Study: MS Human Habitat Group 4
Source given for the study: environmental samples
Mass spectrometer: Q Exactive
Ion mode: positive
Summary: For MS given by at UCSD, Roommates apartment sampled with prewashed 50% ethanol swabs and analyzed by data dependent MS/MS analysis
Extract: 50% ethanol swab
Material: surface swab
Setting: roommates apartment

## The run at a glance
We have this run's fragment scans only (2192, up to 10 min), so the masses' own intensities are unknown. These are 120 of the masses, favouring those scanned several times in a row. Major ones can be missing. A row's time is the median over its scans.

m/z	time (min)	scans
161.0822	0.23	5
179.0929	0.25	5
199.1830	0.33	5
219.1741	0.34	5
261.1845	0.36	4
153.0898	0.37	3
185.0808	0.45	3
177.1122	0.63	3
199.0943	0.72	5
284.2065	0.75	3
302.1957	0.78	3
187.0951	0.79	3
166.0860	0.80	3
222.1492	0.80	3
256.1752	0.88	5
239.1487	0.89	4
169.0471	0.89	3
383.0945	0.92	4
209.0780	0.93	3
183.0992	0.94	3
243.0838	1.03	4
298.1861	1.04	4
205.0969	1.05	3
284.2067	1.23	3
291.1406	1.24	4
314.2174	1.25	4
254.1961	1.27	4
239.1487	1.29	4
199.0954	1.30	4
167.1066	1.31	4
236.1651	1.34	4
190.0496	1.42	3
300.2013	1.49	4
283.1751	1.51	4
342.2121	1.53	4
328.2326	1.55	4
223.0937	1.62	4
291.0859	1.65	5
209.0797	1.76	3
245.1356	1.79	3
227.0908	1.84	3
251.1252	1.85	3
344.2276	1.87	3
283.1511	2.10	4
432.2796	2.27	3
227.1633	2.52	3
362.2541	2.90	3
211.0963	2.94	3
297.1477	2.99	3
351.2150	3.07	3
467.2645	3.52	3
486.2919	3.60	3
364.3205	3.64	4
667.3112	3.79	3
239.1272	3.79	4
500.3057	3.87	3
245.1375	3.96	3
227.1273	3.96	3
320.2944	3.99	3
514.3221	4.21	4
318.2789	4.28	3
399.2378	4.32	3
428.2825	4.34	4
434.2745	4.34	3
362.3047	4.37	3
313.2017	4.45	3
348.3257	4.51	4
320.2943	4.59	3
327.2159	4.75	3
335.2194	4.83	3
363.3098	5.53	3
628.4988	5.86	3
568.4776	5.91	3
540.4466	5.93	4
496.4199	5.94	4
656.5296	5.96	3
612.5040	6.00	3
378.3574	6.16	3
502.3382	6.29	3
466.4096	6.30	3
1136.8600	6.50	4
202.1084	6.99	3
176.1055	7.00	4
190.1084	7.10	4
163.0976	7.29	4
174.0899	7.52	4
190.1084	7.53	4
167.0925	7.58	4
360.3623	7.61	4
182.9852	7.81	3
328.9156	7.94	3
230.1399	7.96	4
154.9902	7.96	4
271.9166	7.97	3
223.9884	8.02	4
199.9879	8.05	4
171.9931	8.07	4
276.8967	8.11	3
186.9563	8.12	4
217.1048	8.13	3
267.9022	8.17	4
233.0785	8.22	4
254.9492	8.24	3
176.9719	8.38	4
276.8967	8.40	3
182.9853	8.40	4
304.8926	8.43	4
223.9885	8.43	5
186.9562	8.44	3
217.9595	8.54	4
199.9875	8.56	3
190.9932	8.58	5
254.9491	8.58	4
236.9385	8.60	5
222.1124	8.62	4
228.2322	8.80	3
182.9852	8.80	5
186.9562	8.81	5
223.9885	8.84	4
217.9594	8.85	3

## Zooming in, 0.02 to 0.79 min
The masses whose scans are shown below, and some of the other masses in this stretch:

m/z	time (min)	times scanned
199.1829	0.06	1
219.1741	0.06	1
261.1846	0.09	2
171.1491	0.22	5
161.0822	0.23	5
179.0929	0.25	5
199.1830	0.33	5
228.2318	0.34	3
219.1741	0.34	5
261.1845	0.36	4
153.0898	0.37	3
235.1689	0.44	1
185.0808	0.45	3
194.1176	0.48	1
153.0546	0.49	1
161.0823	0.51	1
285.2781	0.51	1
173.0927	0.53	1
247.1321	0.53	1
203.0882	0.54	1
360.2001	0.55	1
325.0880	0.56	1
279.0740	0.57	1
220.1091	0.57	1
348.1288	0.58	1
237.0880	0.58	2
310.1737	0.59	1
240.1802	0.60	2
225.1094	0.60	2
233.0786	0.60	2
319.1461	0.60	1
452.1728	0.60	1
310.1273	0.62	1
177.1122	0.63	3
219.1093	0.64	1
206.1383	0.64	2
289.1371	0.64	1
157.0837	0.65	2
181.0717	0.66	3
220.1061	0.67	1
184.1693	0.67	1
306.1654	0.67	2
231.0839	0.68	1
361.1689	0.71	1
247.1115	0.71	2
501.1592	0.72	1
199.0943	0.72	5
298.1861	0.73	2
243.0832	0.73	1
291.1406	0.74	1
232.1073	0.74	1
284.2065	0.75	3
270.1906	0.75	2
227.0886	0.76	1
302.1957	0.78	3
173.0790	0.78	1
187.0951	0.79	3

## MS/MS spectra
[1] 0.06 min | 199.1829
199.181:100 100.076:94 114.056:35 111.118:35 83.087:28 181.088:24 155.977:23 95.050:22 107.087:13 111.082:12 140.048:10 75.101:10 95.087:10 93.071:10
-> No confident formula. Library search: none.

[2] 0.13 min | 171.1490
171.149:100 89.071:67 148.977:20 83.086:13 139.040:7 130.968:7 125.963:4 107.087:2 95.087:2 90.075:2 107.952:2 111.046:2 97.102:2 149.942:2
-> Likely formula C9H18N2O ([M+H]+, ion C9H19N2O+).
Structure candidates for C9H18N2O [M+H]+, most likely first: 3-Cyclohexyl-1,1-dimethylurea, CN(C)C(=O)NC1CCCCC1: 0.24; 1-Cyclohexyl-3-ethylurea, CCNC(=O)NC1CCCCC1: 0.05; something else: 0.71
Fragment ions: 83.086 C6H11+; 89.071 C3H9N2O+; 171.149 C9H19N2O+ (precursor)

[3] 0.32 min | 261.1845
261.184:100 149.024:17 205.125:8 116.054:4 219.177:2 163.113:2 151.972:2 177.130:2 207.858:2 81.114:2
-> Tentative composition C17H25O2+. The call may need more than this one scan.

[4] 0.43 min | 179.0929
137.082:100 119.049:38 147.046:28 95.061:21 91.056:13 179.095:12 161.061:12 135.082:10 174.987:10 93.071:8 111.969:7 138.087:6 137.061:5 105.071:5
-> Tentative composition C8H11N4O+. A better scan would help confirm this.
Fragment ions: 95.061 C5H7N2+; 137.082 C6H9N4+; 179.095 C8H11N4O+ (precursor)

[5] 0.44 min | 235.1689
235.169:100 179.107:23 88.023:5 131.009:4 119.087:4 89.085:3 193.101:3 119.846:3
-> Ion formula C15H23O2+; adduct and structure open.
Structure candidates for C15H22O2 [M+H]+, most likely first: 6-methoxy-2,2,4,4,7-pentamethyl-3H-chromene, COc1cc2c(cc1C)OC(C)(C)CC2(C)C: 0.13; something else: 0.87
Fragment ions: 179.107 C11H15O2+; 235.169 C15H23O2+ (precursor)

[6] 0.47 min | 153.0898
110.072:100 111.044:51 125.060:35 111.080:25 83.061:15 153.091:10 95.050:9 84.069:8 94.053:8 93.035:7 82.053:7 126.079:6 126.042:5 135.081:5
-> Mass differences fit C2H4 to 125.060, C2H2O to 111.080, C3H6 to 111.044. Low-mass fragments fit 125.060 C7H9O2+, 111.080 C7H11O+, 111.044 C6H7O2+, 110.072 C5H8N3+, 95.050 C6H7O+, 83.061 C4H7N2+. No confident formula. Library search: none.

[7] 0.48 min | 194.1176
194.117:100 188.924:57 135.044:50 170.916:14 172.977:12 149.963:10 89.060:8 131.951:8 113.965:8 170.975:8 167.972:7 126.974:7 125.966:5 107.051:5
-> Tentative composition C11H16NO2+.

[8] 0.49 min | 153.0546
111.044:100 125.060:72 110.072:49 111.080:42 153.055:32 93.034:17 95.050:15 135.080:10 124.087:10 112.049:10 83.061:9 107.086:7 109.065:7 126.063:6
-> Likely formula C8H8O3 ([M+H]+, ion C8H9O3+).
Structure candidates for C8H8O3 [M+H]+, most likely first: Vanillin, COc1cc(C=O)ccc1O: 0.12; something else: 0.88
Fragment ions: 93.034 C6H5O+; 95.050 C6H7O+; 109.065 C7H9O+; 111.044 C6H7O2+; 125.060 C7H9O2+; 153.055 C8H9O3+ (precursor)

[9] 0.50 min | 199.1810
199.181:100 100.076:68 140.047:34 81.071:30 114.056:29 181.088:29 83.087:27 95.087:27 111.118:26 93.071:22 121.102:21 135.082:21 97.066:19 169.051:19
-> Tentative composition C11H23N2O+. A better scan would help confirm this.

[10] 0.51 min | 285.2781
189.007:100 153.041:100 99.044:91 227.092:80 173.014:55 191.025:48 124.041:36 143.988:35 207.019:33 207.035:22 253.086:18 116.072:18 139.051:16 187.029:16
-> Ion formula C18H37O2+; adduct and structure open. A better scan would help confirm this.

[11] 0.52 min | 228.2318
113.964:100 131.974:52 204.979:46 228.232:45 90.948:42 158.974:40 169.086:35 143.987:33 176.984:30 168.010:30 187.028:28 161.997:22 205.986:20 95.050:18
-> Likely inorganic or metal-containing ion. A better scan would help confirm this.

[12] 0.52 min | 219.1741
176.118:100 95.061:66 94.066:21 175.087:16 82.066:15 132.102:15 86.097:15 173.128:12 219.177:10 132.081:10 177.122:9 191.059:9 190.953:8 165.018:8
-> No confident formula. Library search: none.

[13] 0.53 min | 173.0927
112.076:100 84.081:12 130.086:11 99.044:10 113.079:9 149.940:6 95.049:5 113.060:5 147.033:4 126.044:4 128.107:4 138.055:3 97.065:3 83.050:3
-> Likely formula C7H12N2O3 ([M+H]+, ion C7H13N2O3+).
Fragment ions: 84.081 C5H10N+; 95.049 C6H7O+; 99.044 C5H7O2+; 112.076 C6H10NO+; 113.060 C6H9O2+; 130.086 C6H12NO2+

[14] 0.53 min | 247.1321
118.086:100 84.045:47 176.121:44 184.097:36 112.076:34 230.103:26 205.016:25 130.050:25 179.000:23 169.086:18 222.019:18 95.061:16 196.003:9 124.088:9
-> Mass differences fit C6H6 to 169.086. Low-mass fragments fit 112.076 C6H10NO+, 95.061 C5H7N2+, 84.045 C4H6NO+. No confident formula. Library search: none.

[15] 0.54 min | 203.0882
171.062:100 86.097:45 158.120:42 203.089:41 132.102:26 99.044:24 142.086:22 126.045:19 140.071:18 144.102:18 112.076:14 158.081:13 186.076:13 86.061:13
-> Mass differences fit CH4O to 171.062. No confident formula. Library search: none.

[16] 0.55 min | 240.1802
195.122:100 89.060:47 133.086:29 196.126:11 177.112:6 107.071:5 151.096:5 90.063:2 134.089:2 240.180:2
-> [M+NH4]+ of C10H22O5, probably 3,6,9,12-Tetraoxatetradecan-1-ol, CCOCCOCCOCCOCCO. Likely class: Organooxygen compounds.
Structure candidates for C10H22O5 [M+NH4]+, most likely first: 3,6,9,12-Tetraoxatetradecan-1-ol, CCOCCOCCOCCOCCO: 0.73; something else: 0.27
Fragment ions: 89.060 C4H9O2+; 107.071 C4H11O3+; 151.096 C6H15O4+; 177.112 C8H17O4+; 195.122 C8H19O5+; 240.180 C10H26NO5+ (precursor)

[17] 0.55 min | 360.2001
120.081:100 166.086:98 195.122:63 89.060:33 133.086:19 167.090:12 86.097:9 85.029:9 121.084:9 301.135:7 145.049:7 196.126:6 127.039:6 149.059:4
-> Low-mass fragments fit 127.039 C6H7O3+, 120.081 C8H10N+, 89.060 C4H9O2+, 86.097 C5H12N+, 85.029 C4H5O2+. Formula candidates: C17H30NO7+ 0.21. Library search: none.

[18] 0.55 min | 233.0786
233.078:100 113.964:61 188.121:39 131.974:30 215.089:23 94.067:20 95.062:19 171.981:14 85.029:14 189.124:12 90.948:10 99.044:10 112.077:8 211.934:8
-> Tentative composition C11H14NaO4+. This ion alone may not settle the call. Much of the strong signal is not assigned to this ion.

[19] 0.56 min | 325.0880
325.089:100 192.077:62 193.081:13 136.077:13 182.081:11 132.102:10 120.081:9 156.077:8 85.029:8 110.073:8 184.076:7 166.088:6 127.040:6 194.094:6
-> Low-mass fragments fit 156.077 C6H10N3O2+, 120.081 C8H10N+, 85.029 C4H5O2+. No confident formula. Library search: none.

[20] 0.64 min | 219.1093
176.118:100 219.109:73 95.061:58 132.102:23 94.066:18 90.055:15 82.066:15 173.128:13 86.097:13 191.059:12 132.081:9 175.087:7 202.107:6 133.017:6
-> Low-mass fragments fit 95.061 C5H7N2+, 94.066 C6H8N+, 90.055 C3H8NO2+, 86.097 C5H12N+, 82.066 C5H8N+. No confident formula. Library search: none.

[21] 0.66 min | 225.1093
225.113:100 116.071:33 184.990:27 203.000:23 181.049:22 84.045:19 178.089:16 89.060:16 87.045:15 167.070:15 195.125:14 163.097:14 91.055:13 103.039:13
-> Low-mass fragments fit 163.097 C7H15O4+, 116.071 C5H10NO2+, 103.039 C4H7O3+, 89.060 C4H9O2+, 87.045 C4H7O2+. No confident formula. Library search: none.

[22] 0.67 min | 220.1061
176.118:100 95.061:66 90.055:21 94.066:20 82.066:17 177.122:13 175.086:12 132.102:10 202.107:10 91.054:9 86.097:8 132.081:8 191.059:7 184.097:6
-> Low-mass fragments fit 132.081 C9H10N+, 95.061 C5H7N2+, 94.066 C6H8N+, 91.054 C7H7+, 90.055 C3H8NO2+, 86.097 C5H12N+, 82.066 C5H8N+. No confident formula. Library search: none.

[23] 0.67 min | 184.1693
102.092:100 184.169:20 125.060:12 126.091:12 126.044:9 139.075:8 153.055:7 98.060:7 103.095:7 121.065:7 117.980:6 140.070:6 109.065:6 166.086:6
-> Likely formula C11H21NO ([M+H]+, ion C11H22NO+).
Fragment ions: 98.060 C5H8NO+; 102.092 C5H12NO+; 126.091 C7H12NO+; 184.169 C11H22NO+ (precursor)

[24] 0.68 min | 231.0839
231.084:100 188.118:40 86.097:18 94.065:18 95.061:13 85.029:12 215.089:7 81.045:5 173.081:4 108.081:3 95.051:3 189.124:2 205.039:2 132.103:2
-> Low-mass fragments fit 108.081 C7H10N+, 95.061 C5H7N2+, 94.065 C6H8N+, 81.045 C4H5N2+. No confident formula. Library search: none.

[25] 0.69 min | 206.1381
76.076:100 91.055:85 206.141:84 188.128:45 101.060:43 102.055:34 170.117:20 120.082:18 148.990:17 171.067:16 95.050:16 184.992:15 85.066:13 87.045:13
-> Mass differences fit H2O to 188.128, 2 H2O to 170.117. Formula candidates: C9H20NO4+ 0.93. Assuming C9H20NO4+: assigned ions: 188.128 C9H18NO3+, 170.117 C9H16NO2+, 102.055 C4H8NO2+, 101.060 C5H9O2+, 95.050 C6H7O+, 91.055 C7H7+, 76.076 C3H10NO+. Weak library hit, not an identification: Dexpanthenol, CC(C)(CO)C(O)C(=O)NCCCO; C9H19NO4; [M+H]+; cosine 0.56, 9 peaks.

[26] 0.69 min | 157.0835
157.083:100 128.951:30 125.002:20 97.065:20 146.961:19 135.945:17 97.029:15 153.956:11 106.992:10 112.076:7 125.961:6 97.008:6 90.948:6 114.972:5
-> Tentative composition C6H14NaO3+. The call may need more than this one scan.

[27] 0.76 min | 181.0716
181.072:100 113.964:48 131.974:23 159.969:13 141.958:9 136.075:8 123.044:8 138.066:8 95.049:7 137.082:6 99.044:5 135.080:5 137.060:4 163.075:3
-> Tentative composition C7H9N4O2+.

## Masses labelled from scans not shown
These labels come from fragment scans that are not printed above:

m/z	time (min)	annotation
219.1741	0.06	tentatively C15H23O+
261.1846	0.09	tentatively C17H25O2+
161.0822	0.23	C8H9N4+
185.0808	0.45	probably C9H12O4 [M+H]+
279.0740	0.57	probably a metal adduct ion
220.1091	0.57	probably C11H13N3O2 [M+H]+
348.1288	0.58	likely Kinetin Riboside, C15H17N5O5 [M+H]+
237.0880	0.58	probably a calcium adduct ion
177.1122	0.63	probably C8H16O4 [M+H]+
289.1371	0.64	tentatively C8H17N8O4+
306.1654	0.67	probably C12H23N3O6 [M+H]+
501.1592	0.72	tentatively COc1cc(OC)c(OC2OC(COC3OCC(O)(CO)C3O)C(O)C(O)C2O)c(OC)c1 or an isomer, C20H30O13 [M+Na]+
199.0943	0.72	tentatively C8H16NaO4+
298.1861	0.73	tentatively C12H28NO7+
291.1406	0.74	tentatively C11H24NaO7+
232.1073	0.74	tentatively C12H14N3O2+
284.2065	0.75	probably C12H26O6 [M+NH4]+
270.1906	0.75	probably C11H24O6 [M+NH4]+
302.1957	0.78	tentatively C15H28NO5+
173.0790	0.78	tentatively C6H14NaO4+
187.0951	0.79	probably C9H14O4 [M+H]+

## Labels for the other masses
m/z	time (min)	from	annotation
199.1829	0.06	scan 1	not assigned
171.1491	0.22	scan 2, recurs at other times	probably C9H18N2O [M+H]+ (perhaps background, or a peak's tail)
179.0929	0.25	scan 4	tentatively C8H11N4O+
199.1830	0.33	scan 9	tentatively C11H23N2O+
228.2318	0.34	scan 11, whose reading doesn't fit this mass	not assigned
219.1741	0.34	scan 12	not assigned
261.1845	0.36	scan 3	tentatively C17H25O2+
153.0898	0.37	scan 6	not assigned
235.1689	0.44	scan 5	C15H23O2+
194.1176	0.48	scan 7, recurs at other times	tentatively C11H16NO2+ (perhaps background, or a peak's tail)
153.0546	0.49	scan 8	probably C8H8O3 [M+H]+
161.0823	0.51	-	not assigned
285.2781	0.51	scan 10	probably C18H37O2+
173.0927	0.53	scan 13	probably C7H12N2O3 [M+H]+
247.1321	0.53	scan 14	not assigned
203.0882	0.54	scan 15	not assigned
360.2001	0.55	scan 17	not assigned
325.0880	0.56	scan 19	not assigned
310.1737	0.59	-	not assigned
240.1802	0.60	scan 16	likely 3,6,9,12-Tetraoxatetradecan-1-ol, C10H22O5 [M+NH4]+, usually a lab contaminant
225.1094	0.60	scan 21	not assigned
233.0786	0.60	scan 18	tentatively C11H14NaO4+ (the spectrum may be mixed)
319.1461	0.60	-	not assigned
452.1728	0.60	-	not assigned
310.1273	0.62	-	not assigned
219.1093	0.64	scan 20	not assigned
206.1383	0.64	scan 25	not assigned
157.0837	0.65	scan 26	tentatively C6H14NaO3+
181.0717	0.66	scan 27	tentatively C7H9N4O2+
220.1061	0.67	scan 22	not assigned
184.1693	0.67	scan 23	probably C11H21NO [M+H]+
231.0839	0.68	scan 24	not assigned
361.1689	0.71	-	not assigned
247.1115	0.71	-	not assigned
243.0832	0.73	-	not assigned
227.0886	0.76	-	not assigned